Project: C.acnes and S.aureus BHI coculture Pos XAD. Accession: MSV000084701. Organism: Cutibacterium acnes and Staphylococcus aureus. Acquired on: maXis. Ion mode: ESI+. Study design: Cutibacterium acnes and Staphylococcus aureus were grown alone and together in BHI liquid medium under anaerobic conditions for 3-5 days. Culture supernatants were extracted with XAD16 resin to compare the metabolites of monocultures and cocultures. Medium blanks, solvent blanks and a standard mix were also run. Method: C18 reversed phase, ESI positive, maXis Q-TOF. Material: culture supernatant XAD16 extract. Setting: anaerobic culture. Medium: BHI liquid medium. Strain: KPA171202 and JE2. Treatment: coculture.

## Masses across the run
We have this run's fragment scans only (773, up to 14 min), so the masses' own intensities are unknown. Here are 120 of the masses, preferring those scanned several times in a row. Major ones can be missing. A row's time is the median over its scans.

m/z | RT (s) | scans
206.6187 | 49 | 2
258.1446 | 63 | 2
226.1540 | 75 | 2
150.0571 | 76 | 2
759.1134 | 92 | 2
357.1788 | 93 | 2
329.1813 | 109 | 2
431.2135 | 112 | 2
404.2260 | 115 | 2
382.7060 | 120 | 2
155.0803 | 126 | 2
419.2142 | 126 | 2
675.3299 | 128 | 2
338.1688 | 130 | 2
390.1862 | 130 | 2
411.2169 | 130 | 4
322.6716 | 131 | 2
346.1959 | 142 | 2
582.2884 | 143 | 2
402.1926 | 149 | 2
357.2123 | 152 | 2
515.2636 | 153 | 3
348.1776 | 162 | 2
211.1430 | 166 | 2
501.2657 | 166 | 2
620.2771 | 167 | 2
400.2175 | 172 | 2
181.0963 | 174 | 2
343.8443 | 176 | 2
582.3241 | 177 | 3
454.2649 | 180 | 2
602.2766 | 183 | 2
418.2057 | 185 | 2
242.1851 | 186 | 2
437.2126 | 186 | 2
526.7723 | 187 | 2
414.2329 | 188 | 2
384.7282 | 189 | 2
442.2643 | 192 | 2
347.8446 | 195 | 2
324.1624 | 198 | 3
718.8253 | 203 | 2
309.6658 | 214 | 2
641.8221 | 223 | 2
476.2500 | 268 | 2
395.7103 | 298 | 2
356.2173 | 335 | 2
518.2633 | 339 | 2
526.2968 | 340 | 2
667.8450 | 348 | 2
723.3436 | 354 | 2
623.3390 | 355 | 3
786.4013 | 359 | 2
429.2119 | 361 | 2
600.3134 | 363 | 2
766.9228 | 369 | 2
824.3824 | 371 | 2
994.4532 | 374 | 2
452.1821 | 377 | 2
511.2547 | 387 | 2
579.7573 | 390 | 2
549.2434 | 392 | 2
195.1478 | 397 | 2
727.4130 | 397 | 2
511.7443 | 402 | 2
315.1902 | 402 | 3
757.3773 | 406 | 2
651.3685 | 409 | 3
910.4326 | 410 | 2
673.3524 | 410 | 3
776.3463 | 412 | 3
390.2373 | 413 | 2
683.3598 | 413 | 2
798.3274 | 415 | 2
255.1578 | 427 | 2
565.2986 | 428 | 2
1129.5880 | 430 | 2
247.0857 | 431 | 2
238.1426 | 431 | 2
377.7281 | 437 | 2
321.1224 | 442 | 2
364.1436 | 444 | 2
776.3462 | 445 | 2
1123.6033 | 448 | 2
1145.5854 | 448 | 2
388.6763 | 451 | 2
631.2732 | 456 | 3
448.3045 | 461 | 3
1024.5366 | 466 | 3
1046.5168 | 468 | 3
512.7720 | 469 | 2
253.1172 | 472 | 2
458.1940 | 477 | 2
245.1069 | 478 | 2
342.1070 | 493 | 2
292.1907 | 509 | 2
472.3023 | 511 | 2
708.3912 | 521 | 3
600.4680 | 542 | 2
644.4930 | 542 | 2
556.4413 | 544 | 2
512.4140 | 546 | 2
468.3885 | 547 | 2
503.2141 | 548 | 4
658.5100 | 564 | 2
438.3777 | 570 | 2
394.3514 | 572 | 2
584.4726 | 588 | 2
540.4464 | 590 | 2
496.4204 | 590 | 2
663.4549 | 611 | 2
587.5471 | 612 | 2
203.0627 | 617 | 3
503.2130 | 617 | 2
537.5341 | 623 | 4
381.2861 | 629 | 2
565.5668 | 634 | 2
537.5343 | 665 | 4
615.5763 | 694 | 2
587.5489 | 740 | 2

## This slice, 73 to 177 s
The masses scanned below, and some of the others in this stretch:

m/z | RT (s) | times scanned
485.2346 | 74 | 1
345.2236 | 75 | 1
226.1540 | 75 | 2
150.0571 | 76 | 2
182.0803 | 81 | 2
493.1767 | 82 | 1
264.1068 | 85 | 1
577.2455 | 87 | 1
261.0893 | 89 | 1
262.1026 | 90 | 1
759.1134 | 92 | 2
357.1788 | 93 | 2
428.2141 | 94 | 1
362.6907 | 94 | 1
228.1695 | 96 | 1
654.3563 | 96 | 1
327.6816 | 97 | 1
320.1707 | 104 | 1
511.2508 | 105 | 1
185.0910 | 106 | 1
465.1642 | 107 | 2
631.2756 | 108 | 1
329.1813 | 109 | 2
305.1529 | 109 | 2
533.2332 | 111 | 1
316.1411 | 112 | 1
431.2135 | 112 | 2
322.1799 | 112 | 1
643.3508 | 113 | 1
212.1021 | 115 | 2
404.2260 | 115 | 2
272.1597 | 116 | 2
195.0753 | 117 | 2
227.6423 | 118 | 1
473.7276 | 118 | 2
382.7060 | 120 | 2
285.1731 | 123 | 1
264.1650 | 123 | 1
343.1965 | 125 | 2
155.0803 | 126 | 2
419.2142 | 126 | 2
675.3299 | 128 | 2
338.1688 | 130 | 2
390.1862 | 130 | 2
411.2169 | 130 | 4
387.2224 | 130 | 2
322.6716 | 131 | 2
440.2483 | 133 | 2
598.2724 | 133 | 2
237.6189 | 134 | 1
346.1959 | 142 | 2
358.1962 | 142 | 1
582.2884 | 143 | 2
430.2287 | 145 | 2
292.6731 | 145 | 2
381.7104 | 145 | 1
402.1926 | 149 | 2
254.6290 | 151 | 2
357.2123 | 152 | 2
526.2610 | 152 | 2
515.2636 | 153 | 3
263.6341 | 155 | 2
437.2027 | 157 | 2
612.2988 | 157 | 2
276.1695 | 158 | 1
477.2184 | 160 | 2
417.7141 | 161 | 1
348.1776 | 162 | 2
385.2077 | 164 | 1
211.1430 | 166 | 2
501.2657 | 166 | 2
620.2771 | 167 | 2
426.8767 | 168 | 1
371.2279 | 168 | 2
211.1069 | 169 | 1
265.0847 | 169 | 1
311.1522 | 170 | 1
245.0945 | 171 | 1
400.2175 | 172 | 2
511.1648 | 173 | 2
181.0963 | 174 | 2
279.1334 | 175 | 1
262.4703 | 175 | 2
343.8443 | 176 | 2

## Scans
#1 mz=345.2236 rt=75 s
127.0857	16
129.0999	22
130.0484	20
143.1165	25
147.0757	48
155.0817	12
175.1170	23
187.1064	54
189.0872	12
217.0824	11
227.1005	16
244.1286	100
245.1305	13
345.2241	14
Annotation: Tentative composition C14H29N6O4+. (p = 0.63).
Assigned peaks:
  345.2241 C14H29N6O4+ precursor
  244.1286 C10H18N3O4+ (C4H11N3 lost)
  227.1005 C10H15N2O4+ (C4H14N4 lost)
  189.0872 C8H9N6+
  187.1064 C8H15N2O3+ (C6H14N4O lost)
  175.1170 C6H15N4O2+ (C8H14N2O2 lost)
  147.0757 C5H11N2O3+ (C9H18N4O lost)
  143.1165 C7H15N2O+
  130.0484 C5H8NO3+
  127.0857 C6H11N2O+

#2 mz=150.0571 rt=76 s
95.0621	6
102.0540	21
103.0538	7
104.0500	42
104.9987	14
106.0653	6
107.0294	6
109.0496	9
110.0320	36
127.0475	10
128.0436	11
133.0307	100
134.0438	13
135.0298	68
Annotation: [M+H]+ of C5H11NO2S, probably Methionine, CSCCC(N)C(=O)O.

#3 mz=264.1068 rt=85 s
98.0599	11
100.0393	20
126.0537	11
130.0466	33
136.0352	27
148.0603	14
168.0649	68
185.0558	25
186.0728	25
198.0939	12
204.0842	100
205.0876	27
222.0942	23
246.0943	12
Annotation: Ion C10H18NO7+, likely [M+H]+ of C10H17NO7; structure open. (p = 0.77).
Assigned peaks:
  246.0943 C10H16NO6+ (H2O lost)
  222.0942 C8H16NO6+ (C2H2O lost)
  204.0842 C8H14NO5+ (C2H4O2 lost)
  168.0649 C8H10NO3+
  148.0603 C5H10NO4+ (C5H8O3 lost)
  126.0537 C6H8NO2+ (C4H10O5 lost)
  100.0393 C4H6NO2+ (C6H12O5 lost)
  98.0599 C5H8NO+ (C5H10O6 lost)

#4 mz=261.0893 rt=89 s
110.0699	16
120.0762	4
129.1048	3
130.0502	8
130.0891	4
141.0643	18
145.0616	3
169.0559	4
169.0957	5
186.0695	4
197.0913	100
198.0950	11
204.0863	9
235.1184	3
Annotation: Ion C10H17N2O4S+, likely [M+H]+ of C10H16N2O4S; structure open. A better scan would help confirm this. (p = 0.87).
Assigned peaks:
  197.0913 C9H13N2O3+ (CH4OS lost)
  169.0957 C8H13N2O2+ (C2H4O2S lost)
  141.0643 C6H9N2O2+ (C4H8O2S lost)

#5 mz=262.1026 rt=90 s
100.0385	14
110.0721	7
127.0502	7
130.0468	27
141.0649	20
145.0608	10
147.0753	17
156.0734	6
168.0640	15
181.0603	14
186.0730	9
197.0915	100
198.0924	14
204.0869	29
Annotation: Ion C9H16N3O6+, likely [M+H]+ of C9H15N3O6; structure open.

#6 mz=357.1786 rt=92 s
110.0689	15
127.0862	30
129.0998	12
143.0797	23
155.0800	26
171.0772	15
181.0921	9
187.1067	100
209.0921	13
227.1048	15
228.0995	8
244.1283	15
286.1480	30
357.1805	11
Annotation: Small ions: 143.0797 C6H11N2O2+, 127.0862 C6H11N2O+.

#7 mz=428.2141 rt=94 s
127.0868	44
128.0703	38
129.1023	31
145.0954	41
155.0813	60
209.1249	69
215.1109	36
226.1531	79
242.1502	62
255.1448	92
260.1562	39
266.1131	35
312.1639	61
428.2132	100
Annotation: Small ions: 145.0954 C6H13N2O2+, 128.0703 C6H10NO2+.

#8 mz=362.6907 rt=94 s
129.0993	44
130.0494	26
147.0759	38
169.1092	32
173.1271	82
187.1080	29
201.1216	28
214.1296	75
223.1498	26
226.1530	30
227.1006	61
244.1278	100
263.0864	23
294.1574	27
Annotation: Small ions: 130.0494 C5H8NO3+.

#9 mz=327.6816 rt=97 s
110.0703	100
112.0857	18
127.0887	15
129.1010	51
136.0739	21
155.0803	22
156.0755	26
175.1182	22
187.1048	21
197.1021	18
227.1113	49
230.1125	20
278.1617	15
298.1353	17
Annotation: Small ions: 112.0857 C5H10N3+.

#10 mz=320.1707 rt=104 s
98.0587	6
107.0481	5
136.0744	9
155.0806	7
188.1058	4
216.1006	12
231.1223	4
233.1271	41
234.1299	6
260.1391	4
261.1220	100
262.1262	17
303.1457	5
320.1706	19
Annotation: [M+H]+ of C15H21N5O3; a weak lead is N=C(N)NCCCC1NC(=O)C(Cc2ccc(O)cc2)NC1=O or something close to it. (p = 0.67).
Assigned peaks:
  320.1706 C15H22N5O3+ precursor
  261.1220 C14H17N2O3+ (CH5N3 lost)
  233.1271 C13H17N2O2+ (C2H5N3O lost)
  231.1223 C12H15N4O+ (C3H7NO2 lost)
  216.1006 C13H14NO2+ (C2H8N4O lost)
  188.1058 C12H14NO+ (C3H8N4O2 lost)
  155.0806 C7H11N2O2+ (C8H11N3O lost)
  136.0744 C8H10NO+ (C7H12N4O2 lost)
  107.0481 C7H7O+
  98.0587 C5H8NO+

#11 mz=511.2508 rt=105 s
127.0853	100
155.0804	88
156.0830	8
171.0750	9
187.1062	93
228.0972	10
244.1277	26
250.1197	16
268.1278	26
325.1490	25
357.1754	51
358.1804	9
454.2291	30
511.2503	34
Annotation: [M+H]+ of C22H34N6O8; a weak lead is CC(NC(=O)C1CCCN1C(=O)CNC(=O)C1CC(O)CN1C(=O)C1CCCN1C(=O)CN)C(=O)O or something close to it. (p = 0.57).
Assigned peaks:
  511.2503 C22H35N6O8+ precursor
  325.1490 C14H21N4O5+ (C8H14N2O3 lost)
  268.1278 C12H18N3O4+
  250.1197 C17H16NO+
  244.1277 C10H18N3O4+
  187.1062 C8H15N2O3+
  171.0750 C7H11N2O3+
  155.0804 C7H11N2O2+
  127.0853 C6H11N2O+

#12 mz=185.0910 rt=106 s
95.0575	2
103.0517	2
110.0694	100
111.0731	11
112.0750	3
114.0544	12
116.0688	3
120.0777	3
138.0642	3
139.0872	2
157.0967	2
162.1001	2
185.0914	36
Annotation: Tentative composition C8H13N2O3+. A better scan would help confirm this.

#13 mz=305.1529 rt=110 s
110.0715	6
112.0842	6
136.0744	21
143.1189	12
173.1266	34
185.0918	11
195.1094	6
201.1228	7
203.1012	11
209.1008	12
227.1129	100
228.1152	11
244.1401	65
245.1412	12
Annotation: Candidate ion formulas, none certain: C13H25N2O4S+ 0.14.

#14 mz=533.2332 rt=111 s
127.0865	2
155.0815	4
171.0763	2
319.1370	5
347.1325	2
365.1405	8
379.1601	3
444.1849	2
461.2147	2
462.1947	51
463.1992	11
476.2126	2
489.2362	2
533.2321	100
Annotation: [M+Na]+ of C22H34N6O8; probably CC(NC(=O)C1CCCN1C(=O)CNC(=O)C1CC(O)CN1C(=O)C1CCCN1C(=O)CN)C(=O)O or a near isomer. (p = 0.73).
Assigned peaks:
  533.2321 C22H34N6NaO8+ precursor
  476.2126 C22H30N5O7+
  444.1849 C21H26N5O6+
  171.0763 C10H12NaO+

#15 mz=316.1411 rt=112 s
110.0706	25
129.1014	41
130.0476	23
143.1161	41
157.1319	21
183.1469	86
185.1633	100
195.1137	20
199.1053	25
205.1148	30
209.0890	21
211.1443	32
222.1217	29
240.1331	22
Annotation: Candidate ion formulas, none certain: C13H23N3O4P+ 0.10.

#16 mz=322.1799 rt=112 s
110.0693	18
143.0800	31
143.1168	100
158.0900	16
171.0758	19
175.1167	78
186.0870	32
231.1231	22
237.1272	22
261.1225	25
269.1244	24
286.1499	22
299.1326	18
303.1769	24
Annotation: Small ions: 143.0800 C6H11N2O2+.

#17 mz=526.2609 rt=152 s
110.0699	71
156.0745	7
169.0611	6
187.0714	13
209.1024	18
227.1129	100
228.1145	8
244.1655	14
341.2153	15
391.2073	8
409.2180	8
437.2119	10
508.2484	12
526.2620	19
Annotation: [M+H]+ of C22H35N7O8; a weak lead is CC(C)CC(NC(=O)CNC(=O)C(N)CCC(=O)O)C(=O)NC(Cc1cnc[nH]1)C(=O)NC(C)C(=O)O or something close to it. (p = 0.52).
Chance of each structure for C22H35N7O8 [M+H]+:
  CC(C)CC(NC(=O)CNC(=O)C(N)CCC(=O)O)C(=O)NC(Cc1cnc[nH]1)C(=O)NC(C)C(=O)O 0.24
  CCC(C)C(NC(=O)CNC(=O)C(N)CCC(=O)O)C(=O)NC(Cc1cnc[nH]1)C(=O)NC(C)C(=O)O (in silico) 0.03
  none of these 0.73
Assigned peaks:
  526.2620 C22H36N7O8+ precursor
  508.2484 C22H34N7O7+ (H2O lost)
  437.2119 C19H29N6O6+ (C3H7NO2 lost)
  227.1129 C9H15N4O3+
  209.1024 C9H13N4O2+
  187.0714 C8H7N6+
  110.0699 C5H8N3+

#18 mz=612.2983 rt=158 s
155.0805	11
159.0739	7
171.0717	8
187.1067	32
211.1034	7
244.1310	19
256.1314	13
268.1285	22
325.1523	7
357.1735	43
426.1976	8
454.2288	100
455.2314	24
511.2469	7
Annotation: Tentative composition C26H42N7O10+. (p = 0.68).
Assigned peaks:
  511.2469 C22H35N6O8+ (C4H7NO2 lost)
  325.1523 C19H21N2O3+
  256.1314 C16H18NO2+
  244.1310 C15H18NO2+
  187.1067 C8H15N2O3+
  155.0805 C7H11N2O2+

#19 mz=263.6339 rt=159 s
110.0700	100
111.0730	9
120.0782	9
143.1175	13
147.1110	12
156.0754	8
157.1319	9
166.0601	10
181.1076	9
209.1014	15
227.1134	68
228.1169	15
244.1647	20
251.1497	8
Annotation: Unknown.

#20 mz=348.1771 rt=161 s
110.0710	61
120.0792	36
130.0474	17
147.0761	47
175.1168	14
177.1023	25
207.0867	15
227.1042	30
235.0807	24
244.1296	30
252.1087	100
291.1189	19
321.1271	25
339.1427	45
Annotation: Small ions: 120.0792 C8H10N+. Often a marker: 120.0792 (phenylalanine immonium); isomers are possible.

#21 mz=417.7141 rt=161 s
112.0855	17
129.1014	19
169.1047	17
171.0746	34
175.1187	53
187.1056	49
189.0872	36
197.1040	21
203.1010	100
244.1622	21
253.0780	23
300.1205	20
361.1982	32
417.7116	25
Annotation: Small ions: 171.0746 C7H11N2O3+, 112.0855 C5H10N3+.

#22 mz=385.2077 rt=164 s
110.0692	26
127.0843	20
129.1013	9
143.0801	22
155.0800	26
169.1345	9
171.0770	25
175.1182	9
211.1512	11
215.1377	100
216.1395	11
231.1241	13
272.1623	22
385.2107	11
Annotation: Tentative composition C17H29N4O6+. (p = 0.56).
Assigned peaks:
  272.1623 C15H20N4O+•
  231.1241 C14H17NO2+•
  215.1377 C10H19N2O3+ (C7H10N2O3 lost)
  175.1182 C6H15N4O2+
  171.0770 C10H9N3+•
  155.0800 C7H11N2O2+
  143.0801 C6H11N2O2+
  129.1013 C6H13N2O+

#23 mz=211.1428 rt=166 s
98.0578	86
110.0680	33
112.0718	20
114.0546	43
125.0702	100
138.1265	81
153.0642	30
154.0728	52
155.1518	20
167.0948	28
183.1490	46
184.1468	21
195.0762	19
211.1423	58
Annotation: The ion is C11H19N2O2+. A better scan would help confirm this.

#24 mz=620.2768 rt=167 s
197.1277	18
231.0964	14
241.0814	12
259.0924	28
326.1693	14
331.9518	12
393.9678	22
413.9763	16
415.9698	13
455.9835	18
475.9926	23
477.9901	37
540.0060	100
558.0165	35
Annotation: Ion C25H42N5O13+, likely [M+H]+ of C25H41N5O13; structure open. Much of the strong signal is not assigned to this ion.

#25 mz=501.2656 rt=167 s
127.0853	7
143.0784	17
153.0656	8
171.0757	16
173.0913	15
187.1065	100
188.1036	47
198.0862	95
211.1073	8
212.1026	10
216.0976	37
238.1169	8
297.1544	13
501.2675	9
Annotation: Tentative composition C21H37N6O8+. (p = 0.55).
Assigned peaks:
  501.2675 C21H37N6O8+ precursor
  297.1544 C13H21N4O4+
  238.1169 C11H16N3O3+
  211.1073 C10H15N2O3+
  198.0862 C8H12N3O3+
  187.1065 C8H15N2O3+
  173.0913 C7H13N2O3+
  171.0757 C7H11N2O3+
  153.0656 C7H9N2O2+
  127.0853 C6H11N2O+

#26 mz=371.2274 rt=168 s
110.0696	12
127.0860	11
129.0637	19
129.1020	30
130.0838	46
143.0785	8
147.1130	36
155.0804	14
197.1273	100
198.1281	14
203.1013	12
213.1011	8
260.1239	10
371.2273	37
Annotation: Ion C17H31N4O5+, likely [M+H]+ of C17H30N4O5; structure open. (p = 0.82).
Chance of each structure for C17H30N4O5 [M+H]+:
  Pyroglutamylisoleucyllysine, CCC(C)C(NC(=O)C1CCC(=O)N1)C(=O)NC(CCCCN)C(=O)O 0.11
  PyroGlu-Leu-Lys, CC(C)CC(NC(=O)C1CCC(=O)N1)C(=O)NC(CCCCN)C(=O)O 0.11
  none of these 0.78
Assigned peaks:
  371.2273 C17H31N4O5+ precursor
  203.1013 C8H15N2O4+ (C9H16N2O lost)
  197.1273 C10H17N2O2+ (C7H14N2O3 lost)
  155.0804 C7H11N2O2+
  129.1020 C6H13N2O+
  127.0860 C6H11N2O+
  110.0696 C5H8N3+

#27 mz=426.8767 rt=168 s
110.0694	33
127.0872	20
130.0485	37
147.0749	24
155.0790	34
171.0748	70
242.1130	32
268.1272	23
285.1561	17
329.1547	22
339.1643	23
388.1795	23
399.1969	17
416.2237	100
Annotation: Small ions: 171.0748 C7H11N2O3+, 147.0749 C5H11N2O3+, 130.0485 C5H8NO3+.

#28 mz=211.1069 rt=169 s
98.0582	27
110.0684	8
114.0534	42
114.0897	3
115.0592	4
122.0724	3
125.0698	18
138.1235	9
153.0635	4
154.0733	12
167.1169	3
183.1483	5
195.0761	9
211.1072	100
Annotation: Ion C10H15N2O3+, likely [M+H]+ of C10H14N2O3; structure open. (p = 0.76).
Chance of each structure for C10H14N2O3 [M+H]+:
  Cyclic-Pro-hyp, O=C1C2CC(O)CN2C(=O)C2CCCN12 0.36
  none of these 0.64
Assigned peaks:
  211.1072 C10H15N2O3+ precursor
  195.0761 C9H11N2O3+ (CH4 lost)
  167.1169 C9H15N2O+ (CO2 lost)
  154.0733 C7H10N2O2+•
  125.0698 C6H9N2O+ (C4H6O2 lost)
  114.0897 C6H12NO+ (C4H3NO2 lost)
  114.0534 C5H8NO2+ (C5H7NO lost)
  98.0582 C5H8NO+ (C5H7NO2 lost)

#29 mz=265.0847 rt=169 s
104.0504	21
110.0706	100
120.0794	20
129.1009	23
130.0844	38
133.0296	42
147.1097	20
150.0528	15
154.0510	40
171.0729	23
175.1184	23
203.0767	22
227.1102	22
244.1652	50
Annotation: The ion is C9H17N2O5S+. A better scan would help confirm this.

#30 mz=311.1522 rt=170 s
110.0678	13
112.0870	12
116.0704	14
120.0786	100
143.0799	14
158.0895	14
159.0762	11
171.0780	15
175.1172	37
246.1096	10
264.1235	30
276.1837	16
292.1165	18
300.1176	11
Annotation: Small ions: 143.0799 C6H11N2O2+, 116.0704 C5H10NO2+.

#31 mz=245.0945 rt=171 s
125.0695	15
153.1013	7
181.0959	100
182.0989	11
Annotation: [M+H]+ of C10H16N2O3S; a weak lead is Cyclo(L-Pro-OMet), C[S+]([O-])CCC1NC(=O)C2CCCN2C1=O or something close to it. (p = 0.63).
Assigned peaks:
  181.0959 C9H13N2O2+ (CH4OS lost)
  153.1013 C8H13N2O+ (C2H4O2S lost)
  125.0695 C6H9N2O+ (C4H8O2S lost)

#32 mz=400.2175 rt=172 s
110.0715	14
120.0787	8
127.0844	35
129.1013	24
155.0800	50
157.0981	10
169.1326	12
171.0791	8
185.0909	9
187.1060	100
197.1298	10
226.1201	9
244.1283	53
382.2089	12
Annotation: Ion C17H30N5O6+, likely [M+H]+ of C17H29N5O6; structure open. (p = 0.88).
Assigned peaks:
  244.1283 C10H18N3O4+ (C7H12N2O2 lost)
  226.1201 C15H16NO+
  187.1060 C8H15N2O3+
  185.0909 C8H13N2O3+
  171.0791 C12H11O+
  169.1326 C9H17N2O+
  155.0800 C7H11N2O2+
  129.1013 C6H13N2O+

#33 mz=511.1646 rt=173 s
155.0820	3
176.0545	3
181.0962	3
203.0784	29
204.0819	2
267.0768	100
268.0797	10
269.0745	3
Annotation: Elutes with scan 31, and the two masses fit one molecule, C10H16N2O3S, as [M+H]+ there and [2M+Na]+ here. That would make the ion C20H32N4NaO6S2+.
Assigned peaks:
  203.0784 C9H12N2NaO2+

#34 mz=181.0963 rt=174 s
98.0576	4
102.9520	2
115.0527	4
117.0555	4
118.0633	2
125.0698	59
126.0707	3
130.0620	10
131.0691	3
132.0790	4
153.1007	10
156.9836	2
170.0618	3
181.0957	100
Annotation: Tentative composition C9H13N2O2+. A better scan would help confirm this. (p = 0.86).
Assigned peaks:
  181.0957 C9H13N2O2+ precursor
  153.1007 C8H13N2O+ (CO lost)
  125.0698 C6H9N2O+ (C3H4O lost)
  118.0633 C8H8N+ (CH5NO2 lost)

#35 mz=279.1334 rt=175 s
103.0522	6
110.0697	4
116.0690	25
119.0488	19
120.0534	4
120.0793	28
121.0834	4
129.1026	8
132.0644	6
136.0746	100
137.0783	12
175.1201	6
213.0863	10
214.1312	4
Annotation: [M+H]+ of C14H18N2O4; a weak lead is tyrosyl-proline, NC(Cc1ccc(O)cc1)C(=O)N1CCCC1C(=O)O or something close to it. (p = 0.52).
Assigned peaks:
  213.0863 C9H13N2O4+ (C5H6 lost)
  136.0746 C8H10NO+ (C6H9NO3 lost)
  132.0644 C5H10NO3+ (C9H9NO lost)
  120.0793 C8H10N+ (C6H9NO4 lost)
  119.0488 C8H7O+ (C6H12N2O3 lost)
  116.0690 C5H10NO2+ (C9H9NO2 lost)

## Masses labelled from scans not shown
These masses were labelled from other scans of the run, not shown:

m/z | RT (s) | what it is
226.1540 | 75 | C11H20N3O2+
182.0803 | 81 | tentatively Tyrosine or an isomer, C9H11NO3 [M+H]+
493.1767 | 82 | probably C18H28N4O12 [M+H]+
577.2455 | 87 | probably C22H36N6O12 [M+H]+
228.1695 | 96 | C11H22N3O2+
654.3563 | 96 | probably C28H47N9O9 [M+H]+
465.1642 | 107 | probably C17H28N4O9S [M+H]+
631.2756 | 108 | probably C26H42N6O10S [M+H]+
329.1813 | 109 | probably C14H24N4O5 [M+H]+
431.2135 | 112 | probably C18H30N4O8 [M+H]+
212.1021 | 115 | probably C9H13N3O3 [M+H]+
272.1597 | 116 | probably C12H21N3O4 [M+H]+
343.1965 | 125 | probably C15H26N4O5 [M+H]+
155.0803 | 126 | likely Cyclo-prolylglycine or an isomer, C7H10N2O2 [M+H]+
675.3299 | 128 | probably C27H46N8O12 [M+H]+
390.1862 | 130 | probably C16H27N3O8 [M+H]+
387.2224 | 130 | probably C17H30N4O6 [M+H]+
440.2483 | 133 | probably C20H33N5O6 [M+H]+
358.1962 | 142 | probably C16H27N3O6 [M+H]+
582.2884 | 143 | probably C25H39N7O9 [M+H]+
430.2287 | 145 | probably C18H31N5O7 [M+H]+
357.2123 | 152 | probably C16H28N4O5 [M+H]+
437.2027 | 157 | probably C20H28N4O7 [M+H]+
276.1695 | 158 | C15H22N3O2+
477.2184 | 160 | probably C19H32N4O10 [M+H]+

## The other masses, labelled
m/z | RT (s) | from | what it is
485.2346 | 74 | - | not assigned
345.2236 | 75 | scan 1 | tentatively C14H29N6O4+
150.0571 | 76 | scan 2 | likely Methionine, C5H11NO2S [M+H]+
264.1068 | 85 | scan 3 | probably C10H17NO7 [M+H]+
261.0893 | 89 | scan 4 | probably C10H16N2O4S [M+H]+
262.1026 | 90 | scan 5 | probably C9H15N3O6 [M+H]+
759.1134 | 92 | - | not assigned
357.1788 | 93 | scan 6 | not assigned
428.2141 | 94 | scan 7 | not assigned
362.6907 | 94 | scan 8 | not assigned
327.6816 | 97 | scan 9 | not assigned
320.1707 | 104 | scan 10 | tentatively N=C(N)NCCCC1NC(=O)C(Cc2ccc(O)cc2)NC1=O or an isomer, C15H21N5O3 [M+H]+
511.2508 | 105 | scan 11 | tentatively CC(NC(=O)C1CCCN1C(=O)CNC(=O)C1CC(O)CN1C(=O)C1CCCN1C(=O)CN)C(=O)O or an isomer, C22H34N6O8 [M+H]+
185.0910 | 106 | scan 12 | tentatively C8H13N2O3+
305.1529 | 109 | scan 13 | not assigned
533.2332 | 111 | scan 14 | likely CC(NC(=O)C1CCCN1C(=O)CNC(=O)C1CC(O)CN1C(=O)C1CCCN1C(=O)CN)C(=O)O or an isomer, C22H34N6O8 [M+Na]+
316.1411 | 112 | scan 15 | not assigned
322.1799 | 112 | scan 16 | not assigned
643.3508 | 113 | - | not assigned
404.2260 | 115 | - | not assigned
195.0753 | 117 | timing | probably [M+H-NH3]+ of the molecule that gives 212.1021 (C9H13N3O3)
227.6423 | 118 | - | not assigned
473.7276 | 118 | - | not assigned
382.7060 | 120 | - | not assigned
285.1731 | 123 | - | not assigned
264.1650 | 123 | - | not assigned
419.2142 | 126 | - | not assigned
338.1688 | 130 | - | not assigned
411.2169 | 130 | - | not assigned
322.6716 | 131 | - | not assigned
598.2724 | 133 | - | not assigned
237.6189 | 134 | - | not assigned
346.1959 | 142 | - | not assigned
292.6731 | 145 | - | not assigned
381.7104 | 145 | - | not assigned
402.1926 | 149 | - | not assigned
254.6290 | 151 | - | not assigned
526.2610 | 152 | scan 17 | tentatively CC(C)CC(NC(=O)CNC(=O)C(N)CCC(=O)O)C(=O)NC(Cc1cnc[nH]1)C(=O)NC(C)C(=O)O or an isomer, C22H35N7O8 [M+H]+
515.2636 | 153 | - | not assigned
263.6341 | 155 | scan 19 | not assigned
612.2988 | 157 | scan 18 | tentatively C26H42N7O10+
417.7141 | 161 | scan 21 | not assigned
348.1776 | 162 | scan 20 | not assigned
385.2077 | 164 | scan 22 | tentatively C17H29N4O6+
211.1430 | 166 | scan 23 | probably C11H19N2O2+
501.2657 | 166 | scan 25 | tentatively C21H37N6O8+
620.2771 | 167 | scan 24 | probably C25H41N5O13 [M+H]+ (the spectrum may be mixed)
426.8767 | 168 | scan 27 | not assigned
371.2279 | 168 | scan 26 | probably C17H30N4O5 [M+H]+
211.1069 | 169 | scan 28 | probably C10H14N2O3 [M+H]+
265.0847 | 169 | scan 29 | probably C9H17N2O5S+
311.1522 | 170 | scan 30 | not assigned
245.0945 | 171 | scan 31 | tentatively Cyclo(L-Pro-OMet) or an isomer, C10H16N2O3S [M+H]+
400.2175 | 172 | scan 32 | probably C17H29N5O6 [M+H]+
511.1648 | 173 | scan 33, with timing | probably [2M+Na]+ of the molecule that gives 245.0945 (tentatively Cyclo(L-Pro-OMet) or an isomer)
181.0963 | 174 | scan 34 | tentatively C9H13N2O2+
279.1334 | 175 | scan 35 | tentatively tyrosyl-proline or an isomer, C14H18N2O4 [M+H]+
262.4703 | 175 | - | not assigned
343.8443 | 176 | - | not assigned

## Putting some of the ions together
- At 115 s, 2 masses probably come from one molecule, C9H13N3O3: 212.1021 [M+H]+ and 195.0753 [M+H-NH3]+.
- At 171 s, 2 masses probably come from one molecule, tentatively Cyclo(L-Pro-OMet) or an isomer (C10H16N2O3S): 245.0945 [M+H]+ and 511.1648 [2M+Na]+.